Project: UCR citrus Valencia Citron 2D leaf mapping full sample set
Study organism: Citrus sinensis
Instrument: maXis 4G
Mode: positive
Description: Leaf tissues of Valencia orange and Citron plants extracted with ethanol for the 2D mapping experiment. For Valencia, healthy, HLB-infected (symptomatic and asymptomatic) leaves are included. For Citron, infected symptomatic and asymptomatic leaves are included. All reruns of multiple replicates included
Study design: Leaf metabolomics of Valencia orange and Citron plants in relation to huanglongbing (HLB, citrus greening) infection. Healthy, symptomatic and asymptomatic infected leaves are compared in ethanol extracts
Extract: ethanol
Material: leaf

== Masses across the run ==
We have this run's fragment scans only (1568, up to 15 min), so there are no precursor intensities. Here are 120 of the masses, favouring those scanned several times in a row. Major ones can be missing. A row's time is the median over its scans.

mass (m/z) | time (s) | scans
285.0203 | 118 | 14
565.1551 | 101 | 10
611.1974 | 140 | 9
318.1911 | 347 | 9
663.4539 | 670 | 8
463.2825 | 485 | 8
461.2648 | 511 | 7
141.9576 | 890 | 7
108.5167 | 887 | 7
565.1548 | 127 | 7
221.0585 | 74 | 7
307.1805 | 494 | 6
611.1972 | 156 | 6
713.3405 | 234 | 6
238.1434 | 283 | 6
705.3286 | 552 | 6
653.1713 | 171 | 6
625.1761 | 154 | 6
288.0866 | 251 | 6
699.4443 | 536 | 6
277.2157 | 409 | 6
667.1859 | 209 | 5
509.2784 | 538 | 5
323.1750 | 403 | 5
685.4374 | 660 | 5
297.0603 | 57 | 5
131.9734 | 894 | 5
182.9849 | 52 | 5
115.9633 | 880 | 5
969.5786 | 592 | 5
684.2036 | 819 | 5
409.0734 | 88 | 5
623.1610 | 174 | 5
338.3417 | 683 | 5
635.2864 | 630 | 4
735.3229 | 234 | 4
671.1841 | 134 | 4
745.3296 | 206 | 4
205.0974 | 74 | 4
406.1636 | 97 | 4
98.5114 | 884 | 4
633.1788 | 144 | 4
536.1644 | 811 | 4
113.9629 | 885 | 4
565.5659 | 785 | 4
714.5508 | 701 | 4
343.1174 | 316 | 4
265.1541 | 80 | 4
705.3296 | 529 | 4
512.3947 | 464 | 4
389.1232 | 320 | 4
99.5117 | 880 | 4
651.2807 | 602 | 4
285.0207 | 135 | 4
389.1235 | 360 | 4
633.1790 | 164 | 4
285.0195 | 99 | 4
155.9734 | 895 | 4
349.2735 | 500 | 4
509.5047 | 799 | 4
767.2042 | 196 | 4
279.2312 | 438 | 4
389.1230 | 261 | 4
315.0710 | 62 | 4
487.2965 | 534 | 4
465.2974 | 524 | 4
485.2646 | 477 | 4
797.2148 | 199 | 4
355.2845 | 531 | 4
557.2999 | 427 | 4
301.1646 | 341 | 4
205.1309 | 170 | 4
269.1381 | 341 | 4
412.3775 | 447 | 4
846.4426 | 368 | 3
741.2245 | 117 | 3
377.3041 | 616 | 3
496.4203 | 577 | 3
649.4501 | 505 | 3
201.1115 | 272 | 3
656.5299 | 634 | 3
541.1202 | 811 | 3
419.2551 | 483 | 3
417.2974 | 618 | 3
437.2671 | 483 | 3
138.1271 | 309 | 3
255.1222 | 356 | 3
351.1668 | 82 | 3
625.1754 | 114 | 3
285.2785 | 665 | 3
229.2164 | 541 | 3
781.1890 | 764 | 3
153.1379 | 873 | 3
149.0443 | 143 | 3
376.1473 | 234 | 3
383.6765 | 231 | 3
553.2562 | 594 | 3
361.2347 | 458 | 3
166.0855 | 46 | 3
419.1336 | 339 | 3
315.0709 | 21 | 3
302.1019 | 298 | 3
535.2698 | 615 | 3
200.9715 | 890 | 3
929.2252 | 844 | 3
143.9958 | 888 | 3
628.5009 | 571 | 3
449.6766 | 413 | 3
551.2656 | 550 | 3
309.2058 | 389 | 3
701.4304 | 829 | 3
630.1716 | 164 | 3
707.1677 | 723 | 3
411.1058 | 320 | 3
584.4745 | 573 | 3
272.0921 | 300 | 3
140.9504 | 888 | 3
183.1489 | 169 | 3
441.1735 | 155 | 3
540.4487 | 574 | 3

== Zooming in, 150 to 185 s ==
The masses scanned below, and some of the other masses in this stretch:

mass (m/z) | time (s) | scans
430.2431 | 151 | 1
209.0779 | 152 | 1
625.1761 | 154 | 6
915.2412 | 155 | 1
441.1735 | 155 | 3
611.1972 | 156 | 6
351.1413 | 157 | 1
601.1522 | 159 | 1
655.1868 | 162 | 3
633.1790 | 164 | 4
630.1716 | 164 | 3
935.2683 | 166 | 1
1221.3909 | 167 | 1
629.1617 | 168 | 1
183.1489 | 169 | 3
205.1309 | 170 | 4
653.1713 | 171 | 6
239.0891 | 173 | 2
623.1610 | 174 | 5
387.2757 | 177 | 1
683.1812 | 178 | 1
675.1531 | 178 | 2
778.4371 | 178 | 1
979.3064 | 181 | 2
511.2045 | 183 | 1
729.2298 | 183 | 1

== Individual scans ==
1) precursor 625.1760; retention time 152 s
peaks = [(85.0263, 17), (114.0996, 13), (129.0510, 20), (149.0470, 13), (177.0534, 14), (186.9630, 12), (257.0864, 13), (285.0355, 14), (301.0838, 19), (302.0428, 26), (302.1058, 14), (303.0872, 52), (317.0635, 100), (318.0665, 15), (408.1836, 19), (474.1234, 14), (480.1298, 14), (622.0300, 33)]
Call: Composition C28H33O16+; not identified further. Estimated probability 0.95.
Annotated peaks:
- 177.0534 C10H9O3+
- 257.0864 C8H17O9+
- 301.0838 C20H13O3+
- 303.0872 C16H15O6+
- 317.0635 C16H13O7+

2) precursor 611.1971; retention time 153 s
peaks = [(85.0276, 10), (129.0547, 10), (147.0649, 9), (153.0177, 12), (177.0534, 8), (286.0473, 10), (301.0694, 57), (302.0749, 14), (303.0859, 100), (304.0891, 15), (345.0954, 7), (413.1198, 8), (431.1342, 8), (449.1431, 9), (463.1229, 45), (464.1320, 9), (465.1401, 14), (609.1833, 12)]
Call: C28H34O15, [M+H]+: Hesperidin or an isomer (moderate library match). COc1ccc(C2CC(=O)c3c(O)cc(OC4OC(COC5OC(C)C(O)C(O)C5O)C(O)C(O)C4O)cc3O2)cc1O Alternative with the same formula: Neohesperidin (COc1ccc(C2CC(=O)c3c(O)cc(OC4OC(CO)C(O)C(O)C4OC4OC(C)C(O)C(O)C4O)cc3O2)cc1O).
Annotated peaks:
- 85.0276 C4H5O2+
- 129.0547 C6H9O3+
- 147.0649 C6H11O4+
- 153.0177 C7H5O4+
- 177.0534 C10H9O3+
- 301.0694 C16H13O6+
- 303.0859 C16H15O6+
- 345.0954 C18H17O7+
- 413.1198 C22H21O8+ (loss of C6H14O7)
- 431.1342 C22H23O9+ (loss of C6H12O6)
- 449.1431 C22H25O10+ (loss of C6H10O5)
- 465.1401 C22H25O11+ (loss of C6H10O4)

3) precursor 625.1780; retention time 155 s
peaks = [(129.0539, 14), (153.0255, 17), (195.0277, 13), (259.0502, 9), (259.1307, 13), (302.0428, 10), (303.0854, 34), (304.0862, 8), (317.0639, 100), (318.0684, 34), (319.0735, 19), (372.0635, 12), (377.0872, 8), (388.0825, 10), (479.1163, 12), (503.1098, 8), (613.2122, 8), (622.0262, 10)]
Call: Composition C28H33O16+; not identified further. Estimated probability 0.99.
Annotated peaks:
- 129.0539 C6H9O3+
- 195.0277 C9H7O5+
- 259.1307 C16H19O3+
- 303.0854 C16H15O6+
- 317.0639 C16H13O7+
- 377.0872 C18H17O9+
- 479.1163 C22H23O12+ (loss of C6H10O4)

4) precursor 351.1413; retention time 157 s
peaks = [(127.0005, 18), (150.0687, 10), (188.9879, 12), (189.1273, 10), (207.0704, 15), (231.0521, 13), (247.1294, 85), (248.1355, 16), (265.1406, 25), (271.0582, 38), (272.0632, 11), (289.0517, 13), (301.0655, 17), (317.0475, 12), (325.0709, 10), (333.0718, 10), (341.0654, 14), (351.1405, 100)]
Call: Ion formula probably C16H24NaO7+.

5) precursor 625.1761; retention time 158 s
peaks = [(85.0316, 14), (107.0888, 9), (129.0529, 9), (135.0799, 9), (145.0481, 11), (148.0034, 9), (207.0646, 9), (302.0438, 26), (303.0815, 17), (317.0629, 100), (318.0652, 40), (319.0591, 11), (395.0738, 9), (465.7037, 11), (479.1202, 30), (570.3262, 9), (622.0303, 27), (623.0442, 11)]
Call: Composition C28H33O16+; not identified further. Estimated probability 0.99.
Annotated peaks:
- 129.0529 C6H9O3+
- 135.0799 C9H11O+
- 145.0481 C6H9O4+
- 207.0646 C11H11O4+
- 317.0629 C16H13O7+
- 319.0591 C19H11O5+
- 479.1202 C22H23O12+ (loss of C6H10O4)

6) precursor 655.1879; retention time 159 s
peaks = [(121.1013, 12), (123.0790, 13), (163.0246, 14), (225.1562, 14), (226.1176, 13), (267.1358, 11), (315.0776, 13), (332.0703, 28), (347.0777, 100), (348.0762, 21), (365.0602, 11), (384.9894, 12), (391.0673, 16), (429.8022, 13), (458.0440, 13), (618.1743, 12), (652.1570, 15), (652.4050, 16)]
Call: Composition C29H35O17+; not identified further. Estimated probability 1.00.
Annotated peaks:
- 121.1013 C9H13+
- 123.0790 C8H11O+
- 163.0246 C5H7O6+
- 267.1358 C18H19O2+
- 347.0777 C17H15O8+
- 384.9894 C10H9O16+
- 391.0673 C18H15O10+

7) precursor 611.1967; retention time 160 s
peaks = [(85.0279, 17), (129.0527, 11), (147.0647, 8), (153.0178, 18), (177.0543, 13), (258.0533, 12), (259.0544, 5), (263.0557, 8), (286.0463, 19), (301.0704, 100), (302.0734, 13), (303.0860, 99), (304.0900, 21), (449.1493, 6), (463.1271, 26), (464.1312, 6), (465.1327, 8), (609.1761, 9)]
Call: C28H34O15, [M+H]+: Hesperidin or an isomer (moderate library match). COc1ccc(C2CC(=O)c3c(O)cc(OC4OC(COC5OC(C)C(O)C(O)C5O)C(O)C(O)C4O)cc3O2)cc1O Ambiguous: Neohesperidin (COc1ccc(C2CC(=O)c3c(O)cc(OC4OC(CO)C(O)C(O)C4OC4OC(C)C(O)C(O)C4O)cc3O2)cc1O) fits too.
Annotated peaks:
- 85.0279 C4H5O2+
- 153.0178 C7H5O4+
- 177.0543 C10H9O3+
- 263.0557 C13H11O6+
- 301.0704 C16H13O6+
- 303.0860 C16H15O6+

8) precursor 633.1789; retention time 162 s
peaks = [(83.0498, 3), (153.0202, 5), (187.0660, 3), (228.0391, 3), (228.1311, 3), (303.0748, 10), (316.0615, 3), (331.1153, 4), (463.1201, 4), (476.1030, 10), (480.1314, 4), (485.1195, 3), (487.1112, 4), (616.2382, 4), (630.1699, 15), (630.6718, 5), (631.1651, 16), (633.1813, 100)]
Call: Composition C28H34NaO15+; not identified further. This scan alone may not settle the call.

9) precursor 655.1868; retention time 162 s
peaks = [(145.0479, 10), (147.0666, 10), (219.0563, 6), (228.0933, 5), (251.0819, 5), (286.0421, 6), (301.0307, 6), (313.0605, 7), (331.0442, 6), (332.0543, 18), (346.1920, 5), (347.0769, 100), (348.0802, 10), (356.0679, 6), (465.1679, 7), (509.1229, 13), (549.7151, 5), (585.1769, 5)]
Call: Composition C29H35O17+; not identified further. Estimated probability 0.99.
Annotated peaks:
- 145.0479 C6H9O4+
- 331.0442 C16H11O8+
- 347.0769 C17H15O8+
- 585.1769 C26H33O15+ (loss of C3H2O2)

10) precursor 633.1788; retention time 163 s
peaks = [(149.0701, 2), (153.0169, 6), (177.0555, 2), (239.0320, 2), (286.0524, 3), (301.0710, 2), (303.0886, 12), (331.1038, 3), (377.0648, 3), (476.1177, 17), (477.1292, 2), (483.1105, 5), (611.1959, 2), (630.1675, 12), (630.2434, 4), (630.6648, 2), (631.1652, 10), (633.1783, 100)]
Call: Ion formula probably C28H34NaO15+.

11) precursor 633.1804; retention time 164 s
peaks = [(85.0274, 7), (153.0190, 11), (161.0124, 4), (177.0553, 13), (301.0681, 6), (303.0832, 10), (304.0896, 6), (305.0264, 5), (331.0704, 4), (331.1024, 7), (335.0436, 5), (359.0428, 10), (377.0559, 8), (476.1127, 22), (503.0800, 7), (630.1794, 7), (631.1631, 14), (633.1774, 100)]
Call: Likely formula C28H34O15 ([M+Na]+, ion C28H34NaO15+). This scan alone may not settle the call. Estimated probability 0.93.
Annotated peaks:
- 85.0274 C4H5O2+
- 153.0190 C7H5O4+
- 177.0553 C10H9O3+
- 331.1024 C14H19O9+
- 503.0800 C21H20NaO13+ (loss of C7H14O2)
- 633.1774 precursor
Possible structures for C28H34O15 [M+Na]+ (probability):
- Hesperidin, COc1ccc(C2CC(=O)c3c(O)cc(OC4OC(COC5OC(C)C(O)C(O)C5O)C(O)C(O)C4O)cc3O2)cc1O 25%
- Neohesperidin, COc1ccc(C2CC(=O)c3c(O)cc(OC4OC(CO)C(O)C(O)C4OC4OC(C)C(O)C(O)C4O)cc3O2)cc1O 8%
- Clematin, COc1cc(C2CC(=O)c3c(O)cc(OC4OC(COC5OC(C)C(O)C(O)C5O)C(O)C(O)C4O)cc3O2)ccc1O 8%
- COc1ccc(C=CC(=O)c2c(O)cc(OC3OC(CO)C(O)C(O)C3OC3OC(C)C(O)C(O)C3O)cc2O)cc1O 4%
- COc1ccc(C2CC(=O)c3c(O)cc(OC4OC(CO)C(OC5OC(C)C(O)C(O)C5O)C(O)C4O)cc3O2)cc1O 3%
- none of these 52%

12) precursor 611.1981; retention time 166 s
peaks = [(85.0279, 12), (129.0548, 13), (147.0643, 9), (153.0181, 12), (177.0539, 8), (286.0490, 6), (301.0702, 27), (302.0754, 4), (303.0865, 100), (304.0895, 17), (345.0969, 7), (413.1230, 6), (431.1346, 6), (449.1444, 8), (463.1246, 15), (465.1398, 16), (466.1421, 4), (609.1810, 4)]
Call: Formula C28H34O15, ion [M+H]+. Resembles Hesperidin (COc1ccc(C2CC(=O)c3c(O)cc(OC4OC(COC5OC(C)C(O)C(O)C5O)C(O)C(O)C4O)cc3O2)cc1O) but not peak for peak; possibly an isomer. Alternative with the same formula: Neohesperidin (COc1ccc(C2CC(=O)c3c(O)cc(OC4OC(CO)C(O)C(O)C4OC4OC(C)C(O)C(O)C4O)cc3O2)cc1O).
Annotated peaks:
- 85.0279 C4H5O2+
- 129.0548 C6H9O3+
- 147.0643 C6H11O4+
- 153.0181 C7H5O4+
- 177.0539 C10H9O3+
- 303.0865 C16H15O6+
- 345.0969 C18H17O7+
- 413.1230 C22H21O8+ (loss of C6H14O7)
- 431.1346 C22H23O9+ (loss of C6H12O6)
- 449.1444 C22H25O10+ (loss of C6H10O5)
- 465.1398 C22H25O11+ (loss of C6H10O4)

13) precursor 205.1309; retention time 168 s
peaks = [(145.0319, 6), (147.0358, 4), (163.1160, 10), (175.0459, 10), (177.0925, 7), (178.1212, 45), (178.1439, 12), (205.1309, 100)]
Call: Ion formula probably C10H18N2NaO+. This scan alone may not settle the call.

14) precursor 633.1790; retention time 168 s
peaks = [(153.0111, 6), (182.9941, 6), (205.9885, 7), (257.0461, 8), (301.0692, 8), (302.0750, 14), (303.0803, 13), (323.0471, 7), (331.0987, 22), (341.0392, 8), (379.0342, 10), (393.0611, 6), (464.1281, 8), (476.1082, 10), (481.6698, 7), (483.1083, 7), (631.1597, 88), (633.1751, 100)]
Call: Ion formula probably C28H34NaO15+.

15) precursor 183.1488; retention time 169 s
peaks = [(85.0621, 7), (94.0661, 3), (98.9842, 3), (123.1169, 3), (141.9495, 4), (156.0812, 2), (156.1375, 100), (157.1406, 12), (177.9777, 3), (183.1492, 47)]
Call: Likely formula C10H18N2O ([M+H]+, ion C10H19N2O+). Estimated probability 0.98.
Annotated peaks:
- 156.1375 C9H18NO+ (loss of HCN)
- 183.1492 precursor

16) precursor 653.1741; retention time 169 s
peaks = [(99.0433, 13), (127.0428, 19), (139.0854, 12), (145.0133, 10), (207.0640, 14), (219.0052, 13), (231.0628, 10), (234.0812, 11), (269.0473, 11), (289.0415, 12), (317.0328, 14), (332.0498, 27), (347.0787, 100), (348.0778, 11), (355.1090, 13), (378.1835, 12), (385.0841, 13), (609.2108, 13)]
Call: Ion formula probably C29H33O17+. Estimated probability 0.51.
Annotated peaks:
- 99.0433 C5H7O2+
- 145.0133 C5H5O5+
- 207.0640 C11H11O4+
- 231.0628 C13H11O4+
- 269.0473 C8H13O10+
- 289.0415 C7H13O12+
- 317.0328 C8H13O13+
- 347.0787 C10H19O13+
- 355.1090 C27H15O+

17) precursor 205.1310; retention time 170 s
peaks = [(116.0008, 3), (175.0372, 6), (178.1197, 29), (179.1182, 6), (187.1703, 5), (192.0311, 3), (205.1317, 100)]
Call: Elutes with scan 15, and together they fit one molecule, C10H18N2O, as [M+H]+ there and [M+Na]+ here. So this ion is probably C10H18N2NaO+.
Annotated peaks:
- 178.1197 C9H17NNaO+ (loss of HCN)
- 205.1317 precursor

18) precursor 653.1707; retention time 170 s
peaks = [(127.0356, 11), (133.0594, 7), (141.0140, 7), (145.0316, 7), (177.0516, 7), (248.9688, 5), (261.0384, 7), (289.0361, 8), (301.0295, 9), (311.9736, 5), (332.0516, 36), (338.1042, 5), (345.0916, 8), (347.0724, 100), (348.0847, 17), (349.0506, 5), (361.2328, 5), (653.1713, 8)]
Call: Likely formula C29H32O17 ([M+H]+, ion C29H33O17+). Estimated probability 0.72. Likely class: Flavonoids.
Annotated peaks:
- 261.0384 C13H9O6+
- 345.0916 C25H13O2+
- 347.0724 C17H15O8+
- 653.1713 precursor

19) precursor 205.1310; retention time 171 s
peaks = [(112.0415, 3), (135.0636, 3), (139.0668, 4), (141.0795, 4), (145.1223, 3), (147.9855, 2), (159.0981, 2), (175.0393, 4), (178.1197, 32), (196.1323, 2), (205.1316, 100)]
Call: Comes out with scan 15, and together they fit one molecule, C10H18N2O, as [M+H]+ there and [M+Na]+ here. The ion is then C10H18N2NaO+.
Annotated peaks:
- 178.1197 C9H17NNaO+ (loss of HCN)
- 205.1316 precursor

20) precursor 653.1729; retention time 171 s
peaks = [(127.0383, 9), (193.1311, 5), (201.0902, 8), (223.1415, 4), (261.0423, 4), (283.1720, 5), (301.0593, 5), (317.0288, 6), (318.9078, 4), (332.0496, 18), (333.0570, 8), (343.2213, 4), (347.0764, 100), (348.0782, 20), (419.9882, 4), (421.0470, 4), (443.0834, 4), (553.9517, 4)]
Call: Likely formula C29H32O17 ([M+H]+, ion C29H33O17+). Estimated probability 0.81.
Annotated peaks:
- 127.0383 C6H7O3+
- 201.0902 C13H13O2+
- 317.0288 C15H9O8+
- 333.0570 C16H13O8+
- 347.0764 C17H15O8+
- 421.0470 C11H17O17+
- 443.0834 C18H19O13+

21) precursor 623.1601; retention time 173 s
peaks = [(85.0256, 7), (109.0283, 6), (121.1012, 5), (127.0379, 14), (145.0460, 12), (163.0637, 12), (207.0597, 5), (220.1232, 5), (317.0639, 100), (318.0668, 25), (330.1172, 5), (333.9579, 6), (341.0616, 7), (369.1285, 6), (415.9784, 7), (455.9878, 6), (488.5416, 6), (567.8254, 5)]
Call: Composition C28H31O16+; not identified further. Estimated probability 0.98.
Annotated peaks:
- 109.0283 C6H5O2+
- 121.1012 C9H13+
- 127.0379 C6H7O3+
- 317.0639 C16H13O7+

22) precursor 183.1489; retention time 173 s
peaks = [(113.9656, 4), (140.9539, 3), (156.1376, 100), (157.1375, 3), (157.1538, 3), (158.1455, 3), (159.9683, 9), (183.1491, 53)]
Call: Likely formula C10H18N2O ([M+H]+, ion C10H19N2O+). This scan alone may not settle the call. Estimated probability 0.91.
Annotated peaks:
- 156.1376 C9H18NO+ (loss of HCN)
- 183.1491 precursor

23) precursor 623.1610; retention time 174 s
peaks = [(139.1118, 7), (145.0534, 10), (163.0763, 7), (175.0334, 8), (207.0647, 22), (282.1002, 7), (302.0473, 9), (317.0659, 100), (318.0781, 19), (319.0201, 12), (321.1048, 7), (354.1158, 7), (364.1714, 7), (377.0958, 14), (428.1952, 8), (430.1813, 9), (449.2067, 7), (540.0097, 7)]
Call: Composition C28H31O16+; not identified further. Estimated probability 0.90.
Annotated peaks:
- 139.1118 C9H15O+
- 207.0647 C11H11O4+
- 317.0659 C16H13O7+

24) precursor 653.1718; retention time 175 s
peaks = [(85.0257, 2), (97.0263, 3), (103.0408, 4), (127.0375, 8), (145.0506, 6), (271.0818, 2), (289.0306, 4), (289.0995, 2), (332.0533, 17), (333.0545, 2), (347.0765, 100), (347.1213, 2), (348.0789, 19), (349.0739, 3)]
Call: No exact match. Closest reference: Spinacetin 3-gentiobioside, COc1cc(-c2oc3cc(O)c(OC)c(O)c3c(=O)c2OC2OC(COC3OC(CO)C(O)C(O)C3O)C(O)C(O)C2O)ccc1O ([M+H]+ 671.1818), shifted by -18.0106 (-H2O). (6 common, 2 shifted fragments) That gives C29H33O17+. The scaffold is a hypothesis.
Annotated peaks:
- 127.0375 C6H7O3+
- 347.0765 C17H15O8+

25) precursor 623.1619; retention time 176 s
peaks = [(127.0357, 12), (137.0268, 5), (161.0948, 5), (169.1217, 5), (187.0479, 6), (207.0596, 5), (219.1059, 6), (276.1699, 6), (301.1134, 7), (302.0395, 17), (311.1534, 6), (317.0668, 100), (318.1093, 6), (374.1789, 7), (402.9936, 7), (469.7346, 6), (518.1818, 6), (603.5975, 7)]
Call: Composition C28H31O16+; not identified further. Estimated probability 0.91.
Annotated peaks:
- 161.0948 C11H13O+
- 169.1217 C10H17O2+
- 301.1134 C10H21O10+
- 317.0668 C16H13O7+

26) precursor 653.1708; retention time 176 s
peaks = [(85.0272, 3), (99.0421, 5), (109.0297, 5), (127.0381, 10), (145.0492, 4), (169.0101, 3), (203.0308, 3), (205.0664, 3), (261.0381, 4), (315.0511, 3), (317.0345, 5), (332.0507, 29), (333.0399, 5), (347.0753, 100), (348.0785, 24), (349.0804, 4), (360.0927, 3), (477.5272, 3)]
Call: Composition C29H33O17+; not identified further. Estimated probability 1.00.
Annotated peaks:
- 127.0381 C6H7O3+
- 261.0381 C13H9O6+
- 317.0345 C8H13O13+
- 347.0753 C17H15O8+

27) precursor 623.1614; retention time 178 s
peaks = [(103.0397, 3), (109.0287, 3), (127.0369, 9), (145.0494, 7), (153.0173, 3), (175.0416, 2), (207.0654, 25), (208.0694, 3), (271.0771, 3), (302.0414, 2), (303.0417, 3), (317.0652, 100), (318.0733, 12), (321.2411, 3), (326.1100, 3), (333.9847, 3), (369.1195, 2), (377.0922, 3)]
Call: Tentatively COc1cc(-c2oc3cc(O)cc(O)c3c(=O)c2OC2OC(COC(=O)CC(C)(O)CC(=O)O)C(O)C(O)C2O)ccc1O or a related isomer (C28H30O16, [M+H]+). Estimated probability 0.55.
Annotated peaks:
- 145.0494 C6H9O4+
- 207.0654 C11H11O4+
- 317.0652 C16H13O7+

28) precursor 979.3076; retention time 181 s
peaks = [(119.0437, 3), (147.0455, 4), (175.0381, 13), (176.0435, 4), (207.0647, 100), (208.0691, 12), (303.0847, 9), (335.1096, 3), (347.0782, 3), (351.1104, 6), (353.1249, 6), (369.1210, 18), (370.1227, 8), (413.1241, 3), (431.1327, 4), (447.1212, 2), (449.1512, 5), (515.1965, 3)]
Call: Likely formula C45H54O24 ([M+H]+, ion C45H55O24+). Estimated probability 0.96.
Annotated peaks:
- 175.0381 C10H7O3+
- 207.0647 C11H11O4+
- 303.0847 C16H15O6+
- 351.1104 C10H23O13+
- 353.1249 C17H21O8+

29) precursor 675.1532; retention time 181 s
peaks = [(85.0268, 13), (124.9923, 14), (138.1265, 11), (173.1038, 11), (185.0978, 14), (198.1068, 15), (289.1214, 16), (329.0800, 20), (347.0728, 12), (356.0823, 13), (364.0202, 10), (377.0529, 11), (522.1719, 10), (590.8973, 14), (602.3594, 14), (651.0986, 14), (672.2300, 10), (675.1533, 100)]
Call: Composition C29H32NaO17+; not identified further. This scan alone may not settle the call.

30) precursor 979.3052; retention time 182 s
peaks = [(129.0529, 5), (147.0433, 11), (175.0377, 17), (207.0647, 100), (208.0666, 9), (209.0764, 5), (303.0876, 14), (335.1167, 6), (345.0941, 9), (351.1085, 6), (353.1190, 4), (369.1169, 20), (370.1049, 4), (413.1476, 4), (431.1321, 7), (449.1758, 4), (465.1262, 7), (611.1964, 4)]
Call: Likely formula C45H54O24 ([M+H]+, ion C45H55O24+). Estimated probability 0.92.
Annotated peaks:
- 129.0529 C6H9O3+
- 147.0433 C9H7O2+
- 175.0377 C10H7O3+
- 207.0647 C11H11O4+
- 303.0876 C16H15O6+
- 335.1167 C10H23O12+
- 345.0941 C18H17O7+
- 351.1085 C17H19O8+
- 353.1190 C24H17O3+
- 369.1169 C17H21O9+
- 431.1321 C22H23O9+

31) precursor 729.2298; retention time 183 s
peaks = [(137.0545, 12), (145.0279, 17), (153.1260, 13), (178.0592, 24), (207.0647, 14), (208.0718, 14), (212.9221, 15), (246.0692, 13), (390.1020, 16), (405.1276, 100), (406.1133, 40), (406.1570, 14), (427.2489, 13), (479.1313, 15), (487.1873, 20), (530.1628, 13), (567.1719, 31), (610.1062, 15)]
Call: Mass differences fit C6H10O5 to 567.1719, C12H20O10 to 405.1276. Tentative formulas, best first: C26H41N4O20+, score 0.11.

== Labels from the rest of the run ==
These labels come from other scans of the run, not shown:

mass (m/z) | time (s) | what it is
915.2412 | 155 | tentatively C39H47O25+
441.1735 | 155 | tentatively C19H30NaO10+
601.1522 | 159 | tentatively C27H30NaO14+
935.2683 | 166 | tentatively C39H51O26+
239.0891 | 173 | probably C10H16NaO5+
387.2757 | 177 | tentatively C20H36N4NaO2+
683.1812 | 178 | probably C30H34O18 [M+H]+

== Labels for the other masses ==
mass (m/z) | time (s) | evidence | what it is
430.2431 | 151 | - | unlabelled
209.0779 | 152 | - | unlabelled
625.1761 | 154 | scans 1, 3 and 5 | C28H33O16+
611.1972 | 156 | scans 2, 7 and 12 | tentatively Hesperidin or an isomer, C28H34O15 [M+H]+
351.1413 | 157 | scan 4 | tentatively C16H24NaO7+
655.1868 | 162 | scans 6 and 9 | C29H35O17+
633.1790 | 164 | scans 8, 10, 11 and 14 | probably C28H34O15 [M+Na]+
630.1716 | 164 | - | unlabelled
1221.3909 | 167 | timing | probably [2M+H]+ of the molecule that gives 633.1790 (C28H34O15)
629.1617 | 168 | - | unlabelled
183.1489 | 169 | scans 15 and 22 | probably C10H18N2O [M+H]+
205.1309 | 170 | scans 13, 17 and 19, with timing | probably [M+Na]+ of the molecule that gives 183.1489 (C10H18N2O)
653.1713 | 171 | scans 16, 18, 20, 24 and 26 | probably C29H32O17 [M+H]+
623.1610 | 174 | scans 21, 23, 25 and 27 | tentatively COc1cc(-c2oc3cc(O)cc(O)c3c(=O)c2OC2OC(COC(=O)CC(C)(O)CC(=O)O)C(O)C(O)C2O)ccc1O or an isomer, C28H30O16 [M+H]+
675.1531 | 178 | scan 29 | probably C29H32NaO17+
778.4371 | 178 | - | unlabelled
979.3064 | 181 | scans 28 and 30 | probably C45H54O24 [M+H]+
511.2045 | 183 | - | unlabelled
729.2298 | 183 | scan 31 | unlabelled

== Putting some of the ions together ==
- At 164 s, 2 masses probably come from one molecule, C28H34O15: 633.1790 [M+Na]+ and 1221.3909 [2M+H]+.
- At 169 s, 2 masses probably come from one molecule, C10H18N2O: 183.1489 [M+H]+ and 205.1309 [M+Na]+.